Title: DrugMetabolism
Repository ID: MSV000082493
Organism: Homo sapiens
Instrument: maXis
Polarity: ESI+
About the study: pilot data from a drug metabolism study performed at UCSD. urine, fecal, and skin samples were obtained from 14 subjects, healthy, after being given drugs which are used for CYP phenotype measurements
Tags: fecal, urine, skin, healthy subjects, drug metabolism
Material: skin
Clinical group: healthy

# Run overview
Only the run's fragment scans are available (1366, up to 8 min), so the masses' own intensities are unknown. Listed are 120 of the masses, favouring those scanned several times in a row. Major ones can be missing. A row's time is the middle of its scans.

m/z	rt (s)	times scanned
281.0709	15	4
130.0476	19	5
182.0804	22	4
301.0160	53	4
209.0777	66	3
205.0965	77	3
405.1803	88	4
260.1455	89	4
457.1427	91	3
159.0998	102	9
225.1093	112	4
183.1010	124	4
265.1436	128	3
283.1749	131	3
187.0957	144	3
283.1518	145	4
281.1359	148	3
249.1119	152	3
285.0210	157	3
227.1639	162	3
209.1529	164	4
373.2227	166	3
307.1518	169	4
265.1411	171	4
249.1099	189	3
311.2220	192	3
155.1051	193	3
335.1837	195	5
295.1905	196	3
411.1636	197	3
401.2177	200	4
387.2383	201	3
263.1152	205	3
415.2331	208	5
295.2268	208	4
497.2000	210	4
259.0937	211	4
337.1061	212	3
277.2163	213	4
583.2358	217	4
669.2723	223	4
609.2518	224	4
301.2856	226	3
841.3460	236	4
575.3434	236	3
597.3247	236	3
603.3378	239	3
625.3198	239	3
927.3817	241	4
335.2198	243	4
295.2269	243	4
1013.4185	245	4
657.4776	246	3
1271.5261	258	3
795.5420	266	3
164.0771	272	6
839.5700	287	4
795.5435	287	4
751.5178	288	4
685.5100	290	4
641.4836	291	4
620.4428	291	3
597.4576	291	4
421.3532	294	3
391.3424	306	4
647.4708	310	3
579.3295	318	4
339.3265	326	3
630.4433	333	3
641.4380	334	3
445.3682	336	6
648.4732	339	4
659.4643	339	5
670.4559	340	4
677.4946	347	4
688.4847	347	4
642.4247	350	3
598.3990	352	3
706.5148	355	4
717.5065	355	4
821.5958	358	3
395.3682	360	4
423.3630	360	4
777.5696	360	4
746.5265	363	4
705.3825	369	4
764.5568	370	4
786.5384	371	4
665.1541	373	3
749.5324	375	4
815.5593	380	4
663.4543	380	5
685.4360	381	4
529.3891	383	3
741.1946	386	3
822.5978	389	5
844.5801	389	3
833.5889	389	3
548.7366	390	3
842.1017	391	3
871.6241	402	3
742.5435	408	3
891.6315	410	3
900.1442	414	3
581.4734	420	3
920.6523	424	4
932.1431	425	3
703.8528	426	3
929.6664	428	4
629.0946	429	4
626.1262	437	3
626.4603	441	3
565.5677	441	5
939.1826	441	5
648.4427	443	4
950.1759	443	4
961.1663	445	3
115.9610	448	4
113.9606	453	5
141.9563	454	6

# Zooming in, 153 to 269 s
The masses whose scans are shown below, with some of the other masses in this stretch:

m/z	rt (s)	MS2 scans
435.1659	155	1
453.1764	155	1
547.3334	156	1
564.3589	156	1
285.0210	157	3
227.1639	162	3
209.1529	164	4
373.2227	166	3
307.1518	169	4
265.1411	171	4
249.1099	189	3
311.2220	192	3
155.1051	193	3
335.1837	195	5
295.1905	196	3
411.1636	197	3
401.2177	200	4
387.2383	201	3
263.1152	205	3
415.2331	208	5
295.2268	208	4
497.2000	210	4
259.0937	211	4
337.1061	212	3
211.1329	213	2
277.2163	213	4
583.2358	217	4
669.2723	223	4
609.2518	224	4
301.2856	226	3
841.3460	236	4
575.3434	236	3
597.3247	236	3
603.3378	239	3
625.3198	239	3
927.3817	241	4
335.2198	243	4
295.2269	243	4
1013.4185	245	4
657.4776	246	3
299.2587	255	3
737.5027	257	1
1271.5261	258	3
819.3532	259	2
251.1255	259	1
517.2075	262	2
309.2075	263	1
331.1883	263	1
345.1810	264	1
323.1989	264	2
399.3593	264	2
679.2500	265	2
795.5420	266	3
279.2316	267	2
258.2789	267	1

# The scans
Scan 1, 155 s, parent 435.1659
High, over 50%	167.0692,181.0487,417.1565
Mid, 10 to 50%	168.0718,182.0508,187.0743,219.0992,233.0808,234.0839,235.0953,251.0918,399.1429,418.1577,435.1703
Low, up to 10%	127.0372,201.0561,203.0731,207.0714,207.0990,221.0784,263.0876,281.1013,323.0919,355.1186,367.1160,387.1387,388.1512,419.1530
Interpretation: Tentatively Ciwujiatone, COc1cc(C(=O)C2COC(c3cc(OC)c(O)c(OC)c3)C2CO)cc(OC)c1O (C22H26O9, [M+H]+). Likely class: Furanoid lignans.
Ranked candidates for C22H26O9 [M+H]+: 0.59 Ciwujiatone, COc1cc(C(=O)C2COC(c3cc(OC)c(O)c(OC)c3)C2CO)cc(OC)c1O; 0.41 none of these
Peak assignments: m/z 127.0372 C6H7O3+; m/z 167.0692 C9H11O3+; m/z 181.0487 C9H9O4+; m/z 187.0743 C12H11O2+; m/z 207.0990 C12H15O3+; m/z 219.0992 C13H15O3+; m/z 221.0784 C12H13O4+; m/z 233.0808 C13H13O4+; m/z 235.0953 C13H15O4+; m/z 251.0918 C13H15O5+; m/z 263.0876 C14H15O5+; m/z 281.1013 C14H17O6+; m/z 323.0919 C19H15O5+; m/z 355.1186 C20H19O6+; m/z 367.1160 C21H19O6+; m/z 387.1387 C21H23O7+ (CH4O2 lost); m/z 399.1429 C22H23O7+ (2 H2O lost); m/z 417.1565 C22H25O8+ (H2O lost)

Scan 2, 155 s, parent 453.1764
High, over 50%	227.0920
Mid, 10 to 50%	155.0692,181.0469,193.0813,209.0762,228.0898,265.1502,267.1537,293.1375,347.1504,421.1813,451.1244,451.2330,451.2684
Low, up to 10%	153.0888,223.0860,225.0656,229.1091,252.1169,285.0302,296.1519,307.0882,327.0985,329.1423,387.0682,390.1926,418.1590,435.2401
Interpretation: Tentative composition C22H29O10+. Another ion of the same compound would help confirm this.
Peak assignments: m/z 153.0888 C9H13O2+; m/z 155.0692 C8H11O3+; m/z 181.0469 C9H9O4+; m/z 227.0920 C11H15O5+; m/z 293.1375 C16H21O5+; m/z 347.1504 C19H23O6+

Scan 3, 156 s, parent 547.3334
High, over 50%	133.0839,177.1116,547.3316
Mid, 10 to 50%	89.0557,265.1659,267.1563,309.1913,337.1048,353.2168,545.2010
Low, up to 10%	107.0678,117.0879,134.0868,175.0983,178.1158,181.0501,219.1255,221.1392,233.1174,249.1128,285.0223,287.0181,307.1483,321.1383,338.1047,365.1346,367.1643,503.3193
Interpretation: Likely dodecaethylene glycol, OCCOCCOCCOCCOCCOCCOCCOCCOCCOCCOCCOCCO (C24H50O13, [M+H]+).
Ranked candidates for C24H50O13 [M+H]+: 0.78 dodecaethylene glycol, OCCOCCOCCOCCOCCOCCOCCOCCOCCOCCOCCOCCO; 0.13 OCCOCCOCCOCCOCCOCCCCOCCOCCOCCOCCOCCOO; 0.04 COC(COCCOCCOCCOCCOCCOCCOCCOCCOCCOCCO)OC; 0.05 none of these
Peak assignments: m/z 133.0839 C6H13O3+ (*CCOCCOCCO); m/z 177.1116 C8H17O4+ (*CCOCCOCCOCCO); m/z 181.0501 C9H9O4+; m/z 221.1392 C10H21O5+ (*CCOCCOCCOCCOCCO); m/z 233.1174 C14H17O3+; m/z 249.1128 C14H17O4+; m/z 265.1659 C12H25O6+ (*CCOCCOCCOCCOCCOCCO); m/z 267.1563 C15H23O4+; m/z 309.1913 C14H29O7+ (*CCOCCOCCOCCOCCOCCOCCO); m/z 353.2168 C16H33O8+ (*CCOCCOCCOCCOCCOCCOCCOCCO); m/z 547.3316 C24H51O13+ precursor

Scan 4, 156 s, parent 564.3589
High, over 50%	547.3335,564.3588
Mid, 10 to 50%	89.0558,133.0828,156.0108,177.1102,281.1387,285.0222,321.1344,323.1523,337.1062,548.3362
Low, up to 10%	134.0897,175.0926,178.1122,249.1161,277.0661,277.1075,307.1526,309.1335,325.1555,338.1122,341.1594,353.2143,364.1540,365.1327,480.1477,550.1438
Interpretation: Appears at about the same time as scan 3, and together they fit one molecule, C24H50O13, as [M+H]+ there and [M+NH4]+ here. Likely dodecaethylene glycol, OCCOCCOCCOCCOCCOCCOCCOCCOCCOCCOCCOCCO (C24H50O13, [M+NH4]+).

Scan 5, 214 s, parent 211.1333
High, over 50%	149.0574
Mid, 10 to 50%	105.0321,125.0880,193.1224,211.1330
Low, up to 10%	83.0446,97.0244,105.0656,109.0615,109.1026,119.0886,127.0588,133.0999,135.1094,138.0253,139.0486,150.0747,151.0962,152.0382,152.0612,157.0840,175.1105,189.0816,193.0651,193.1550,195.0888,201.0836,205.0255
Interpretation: Composition C12H19O3+; not identified further.
Peak assignments: m/z 105.0321 C7H5O+; m/z 133.0999 C10H13+ (C2H6O3 lost); m/z 149.0574 C9H9O2+; m/z 175.1105 C12H15O+ (2 H2O lost); m/z 193.1224 C12H17O2+ (H2O lost); m/z 211.1330 C12H19O3+ precursor

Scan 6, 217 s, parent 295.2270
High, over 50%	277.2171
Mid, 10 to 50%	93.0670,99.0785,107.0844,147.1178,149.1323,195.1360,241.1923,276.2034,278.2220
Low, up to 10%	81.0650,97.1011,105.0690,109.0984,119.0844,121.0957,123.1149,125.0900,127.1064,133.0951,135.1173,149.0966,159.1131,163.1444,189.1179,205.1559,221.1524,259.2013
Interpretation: Composition C18H31O3+; not identified further.
Peak assignments: m/z 97.1011 C7H13+; m/z 99.0785 C6H11O+; m/z 105.0690 C8H9+; m/z 107.0844 C8H11+; m/z 119.0844 C9H11+; m/z 123.1149 C9H15+; m/z 135.1173 C10H15+; m/z 147.1178 C11H15+; m/z 149.0966 C10H13O+; m/z 149.1323 C11H17+; m/z 195.1360 C12H19O2+; m/z 205.1559 C14H21O+ (C4H10O2 lost); m/z 221.1524 C14H21O2+ (C4H10O lost); m/z 241.1923 C18H25+ (3 H2O lost); m/z 277.2171 C18H29O2+ (H2O lost)

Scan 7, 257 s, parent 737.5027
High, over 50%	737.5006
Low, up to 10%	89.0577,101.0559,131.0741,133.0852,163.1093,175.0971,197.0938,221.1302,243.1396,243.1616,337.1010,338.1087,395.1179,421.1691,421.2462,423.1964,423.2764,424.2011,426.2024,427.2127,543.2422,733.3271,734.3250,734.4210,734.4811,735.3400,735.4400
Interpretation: Tentative composition C36H74NaO13+. Another ion of the same compound would help confirm this.

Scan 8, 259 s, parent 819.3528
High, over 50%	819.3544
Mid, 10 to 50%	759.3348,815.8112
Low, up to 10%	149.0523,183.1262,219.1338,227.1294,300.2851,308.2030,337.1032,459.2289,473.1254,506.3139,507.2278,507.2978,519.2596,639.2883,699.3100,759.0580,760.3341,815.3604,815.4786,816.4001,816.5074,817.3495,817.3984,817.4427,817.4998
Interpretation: Losses from the precursor: C2H4O2 to 759.3348, C6H12O6 to 639.2883.

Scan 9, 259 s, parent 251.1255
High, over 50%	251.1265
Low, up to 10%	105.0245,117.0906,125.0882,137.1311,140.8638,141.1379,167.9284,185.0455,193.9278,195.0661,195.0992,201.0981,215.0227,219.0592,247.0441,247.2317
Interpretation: Tentative composition C12H20NaO4+. This scan alone may not settle the call.

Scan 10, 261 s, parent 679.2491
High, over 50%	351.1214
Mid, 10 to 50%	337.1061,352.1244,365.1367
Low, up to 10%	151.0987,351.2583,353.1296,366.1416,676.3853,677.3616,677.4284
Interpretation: Tentative composition C38H40NaO10+.

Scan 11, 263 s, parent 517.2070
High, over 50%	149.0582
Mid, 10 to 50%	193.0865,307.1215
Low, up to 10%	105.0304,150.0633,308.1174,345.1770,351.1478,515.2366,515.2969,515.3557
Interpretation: Tentative composition C27H33O10+. Another ion of the same compound would help confirm this.
Peak assignments: m/z 149.0582 C9H9O2+; m/z 193.0865 C11H13O3+

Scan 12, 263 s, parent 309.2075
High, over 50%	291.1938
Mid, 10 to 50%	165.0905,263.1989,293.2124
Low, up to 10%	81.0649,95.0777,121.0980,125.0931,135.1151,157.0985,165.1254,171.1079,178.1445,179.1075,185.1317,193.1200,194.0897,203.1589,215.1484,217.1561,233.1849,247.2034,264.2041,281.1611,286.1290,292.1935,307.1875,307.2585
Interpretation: Tentative composition C18H29O4+.
Peak assignments: m/z 135.1151 C10H15+; m/z 165.0905 C10H13O2+; m/z 165.1254 C11H17O+; m/z 179.1075 C11H15O2+; m/z 193.1200 C12H17O2+; m/z 217.1561 C15H21O+ (C3H8O3 lost); m/z 247.2034 C17H27O+ (CH2O3 lost); m/z 263.1989 C17H27O2+ (CH2O2 lost); m/z 291.1938 C18H27O3+ (H2O lost)

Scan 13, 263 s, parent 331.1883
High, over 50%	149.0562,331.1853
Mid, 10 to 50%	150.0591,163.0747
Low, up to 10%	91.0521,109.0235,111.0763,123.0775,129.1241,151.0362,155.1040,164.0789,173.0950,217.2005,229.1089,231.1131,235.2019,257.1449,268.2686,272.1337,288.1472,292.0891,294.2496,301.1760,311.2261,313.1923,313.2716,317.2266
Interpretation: Tentative composition C20H27O4+. This scan alone may not settle the call. Some main peaks are unassigned, so the spectrum may be mixed.

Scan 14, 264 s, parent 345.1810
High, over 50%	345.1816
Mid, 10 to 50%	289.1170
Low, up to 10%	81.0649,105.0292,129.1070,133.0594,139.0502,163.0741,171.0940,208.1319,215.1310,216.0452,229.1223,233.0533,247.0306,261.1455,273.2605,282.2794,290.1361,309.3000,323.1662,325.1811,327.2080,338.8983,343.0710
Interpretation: Tentatively butyl 3-dibutoxyphosphorylpropanoate, CCCCOC(=O)CCP(=O)(OCCCC)OCCCC (C15H31O5P, [M+Na]+). Another ion of the same compound would help confirm this.
Peak assignments: m/z 163.0741 C10H11O2+; m/z 233.0533 C7H15NaO5P+; m/z 289.1170 C11H23NaO5P+ (C4H8 lost); m/z 345.1816 C15H31NaO5P+ precursor

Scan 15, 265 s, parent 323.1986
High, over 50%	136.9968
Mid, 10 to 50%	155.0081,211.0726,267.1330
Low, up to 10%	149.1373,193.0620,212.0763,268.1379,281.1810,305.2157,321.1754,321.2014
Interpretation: Appears at about the same time as scan 14, and the two masses fit one molecule, C15H31O5P, as [M+Na]+ there and [M+H]+ here. That would make the ion C15H32O5P+.

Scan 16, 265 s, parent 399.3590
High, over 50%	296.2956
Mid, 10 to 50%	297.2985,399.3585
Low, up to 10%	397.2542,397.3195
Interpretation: [M+H]+ of C23H46N2O3; probably pendecamaine, CCCCCCCCCCCCCCCC(=O)NCCC[N+](C)(C)CC(=O)[O-] or a near isomer. Likely class: Carboxylic acids and derivatives.
Peak assignments: m/z 296.2956 C19H38NO+; m/z 399.3585 C23H47N2O3+ precursor

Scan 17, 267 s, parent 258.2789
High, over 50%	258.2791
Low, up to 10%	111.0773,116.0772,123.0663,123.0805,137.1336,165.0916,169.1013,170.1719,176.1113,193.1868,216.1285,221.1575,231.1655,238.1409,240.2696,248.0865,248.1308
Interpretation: Tentative composition C16H36NO+.

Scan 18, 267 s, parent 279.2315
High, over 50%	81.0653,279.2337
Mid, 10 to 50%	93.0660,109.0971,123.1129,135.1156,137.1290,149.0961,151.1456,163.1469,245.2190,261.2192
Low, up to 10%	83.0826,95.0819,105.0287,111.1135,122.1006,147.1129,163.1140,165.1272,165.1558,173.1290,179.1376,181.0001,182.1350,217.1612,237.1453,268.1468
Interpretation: Composition C18H31O2+; not identified further.

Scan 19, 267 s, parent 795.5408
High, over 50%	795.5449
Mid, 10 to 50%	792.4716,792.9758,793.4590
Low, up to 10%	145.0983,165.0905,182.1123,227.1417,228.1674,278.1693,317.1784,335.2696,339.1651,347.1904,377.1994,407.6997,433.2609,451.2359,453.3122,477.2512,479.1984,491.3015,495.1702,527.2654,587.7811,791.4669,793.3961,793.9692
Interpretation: Composition C39H80NaO14+; not identified further. Another ion of the same compound would help confirm this.

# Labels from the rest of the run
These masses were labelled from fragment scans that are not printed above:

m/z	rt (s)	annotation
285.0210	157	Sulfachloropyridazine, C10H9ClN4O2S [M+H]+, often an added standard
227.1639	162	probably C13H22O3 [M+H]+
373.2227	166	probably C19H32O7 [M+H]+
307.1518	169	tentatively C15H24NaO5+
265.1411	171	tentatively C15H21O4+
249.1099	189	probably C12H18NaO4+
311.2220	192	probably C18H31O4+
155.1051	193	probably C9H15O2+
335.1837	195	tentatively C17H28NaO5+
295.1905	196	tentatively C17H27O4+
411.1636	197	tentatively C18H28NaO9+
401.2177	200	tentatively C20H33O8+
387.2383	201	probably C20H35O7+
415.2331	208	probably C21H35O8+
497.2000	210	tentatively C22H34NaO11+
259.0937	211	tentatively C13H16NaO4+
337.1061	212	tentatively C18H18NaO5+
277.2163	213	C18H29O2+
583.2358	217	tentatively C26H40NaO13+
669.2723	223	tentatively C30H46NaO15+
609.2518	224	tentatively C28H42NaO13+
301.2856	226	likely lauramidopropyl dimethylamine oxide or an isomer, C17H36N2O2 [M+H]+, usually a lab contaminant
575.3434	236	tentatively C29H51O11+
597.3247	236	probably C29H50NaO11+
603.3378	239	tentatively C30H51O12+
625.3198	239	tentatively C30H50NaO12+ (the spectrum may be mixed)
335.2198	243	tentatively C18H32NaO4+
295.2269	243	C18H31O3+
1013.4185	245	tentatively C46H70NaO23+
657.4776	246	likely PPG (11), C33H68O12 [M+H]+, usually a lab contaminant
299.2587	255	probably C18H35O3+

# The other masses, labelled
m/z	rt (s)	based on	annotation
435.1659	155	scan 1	tentatively Ciwujiatone, C22H26O9 [M+H]+
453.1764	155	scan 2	tentatively C22H29O10+
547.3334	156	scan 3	likely dodecaethylene glycol, C24H50O13 [M+H]+, usually a lab contaminant
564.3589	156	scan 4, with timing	probably [M+NH4]+ of the molecule that gives 547.3334 (likely dodecaethylene glycol), usually a lab contaminant
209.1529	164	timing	probably [M+H-H2O]+ of the molecule that gives 227.1639 (C13H22O3)
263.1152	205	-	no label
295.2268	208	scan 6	C18H31O3+
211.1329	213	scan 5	C12H19O3+
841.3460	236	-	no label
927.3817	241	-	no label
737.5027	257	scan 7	tentatively C36H74NaO13+
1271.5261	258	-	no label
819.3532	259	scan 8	no label
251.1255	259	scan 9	tentatively C12H20NaO4+
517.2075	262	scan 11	tentatively C27H33O10+
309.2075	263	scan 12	tentatively C18H29O4+
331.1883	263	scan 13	tentatively C20H27O4+ (the spectrum may be mixed)
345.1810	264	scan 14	tentatively butyl 3-dibutoxyphosphorylpropanoate, C15H31O5P [M+Na]+, usually a lab contaminant
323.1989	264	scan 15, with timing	probably [M+H]+ of the molecule that gives 345.1810 (tentatively butyl 3-dibutoxyphosphorylpropanoate), usually a lab contaminant
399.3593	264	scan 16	likely pendecamaine or an isomer, C23H46N2O3 [M+H]+, usually a lab contaminant
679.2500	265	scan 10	tentatively C38H40NaO10+
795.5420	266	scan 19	probably C39H80NaO14+
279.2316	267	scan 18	probably C18H31O2+
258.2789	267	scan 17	tentatively C16H36NO+

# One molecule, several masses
- At 156 s, 2 masses probably come from one molecule, likely dodecaethylene glycol (C24H50O13), usually a lab contaminant: 547.3334 [M+H]+ and 564.3589 [M+NH4]+.
- At 162 s, 2 masses probably come from one molecule, C13H22O3: 227.1639 [M+H]+ and 209.1529 [M+H-H2O]+.
- At 264 s, 2 masses probably come from one molecule, tentatively butyl 3-dibutoxyphosphorylpropanoate (C15H31O5P), usually a lab contaminant: 345.1810 [M+Na]+ and 323.1989 [M+H]+.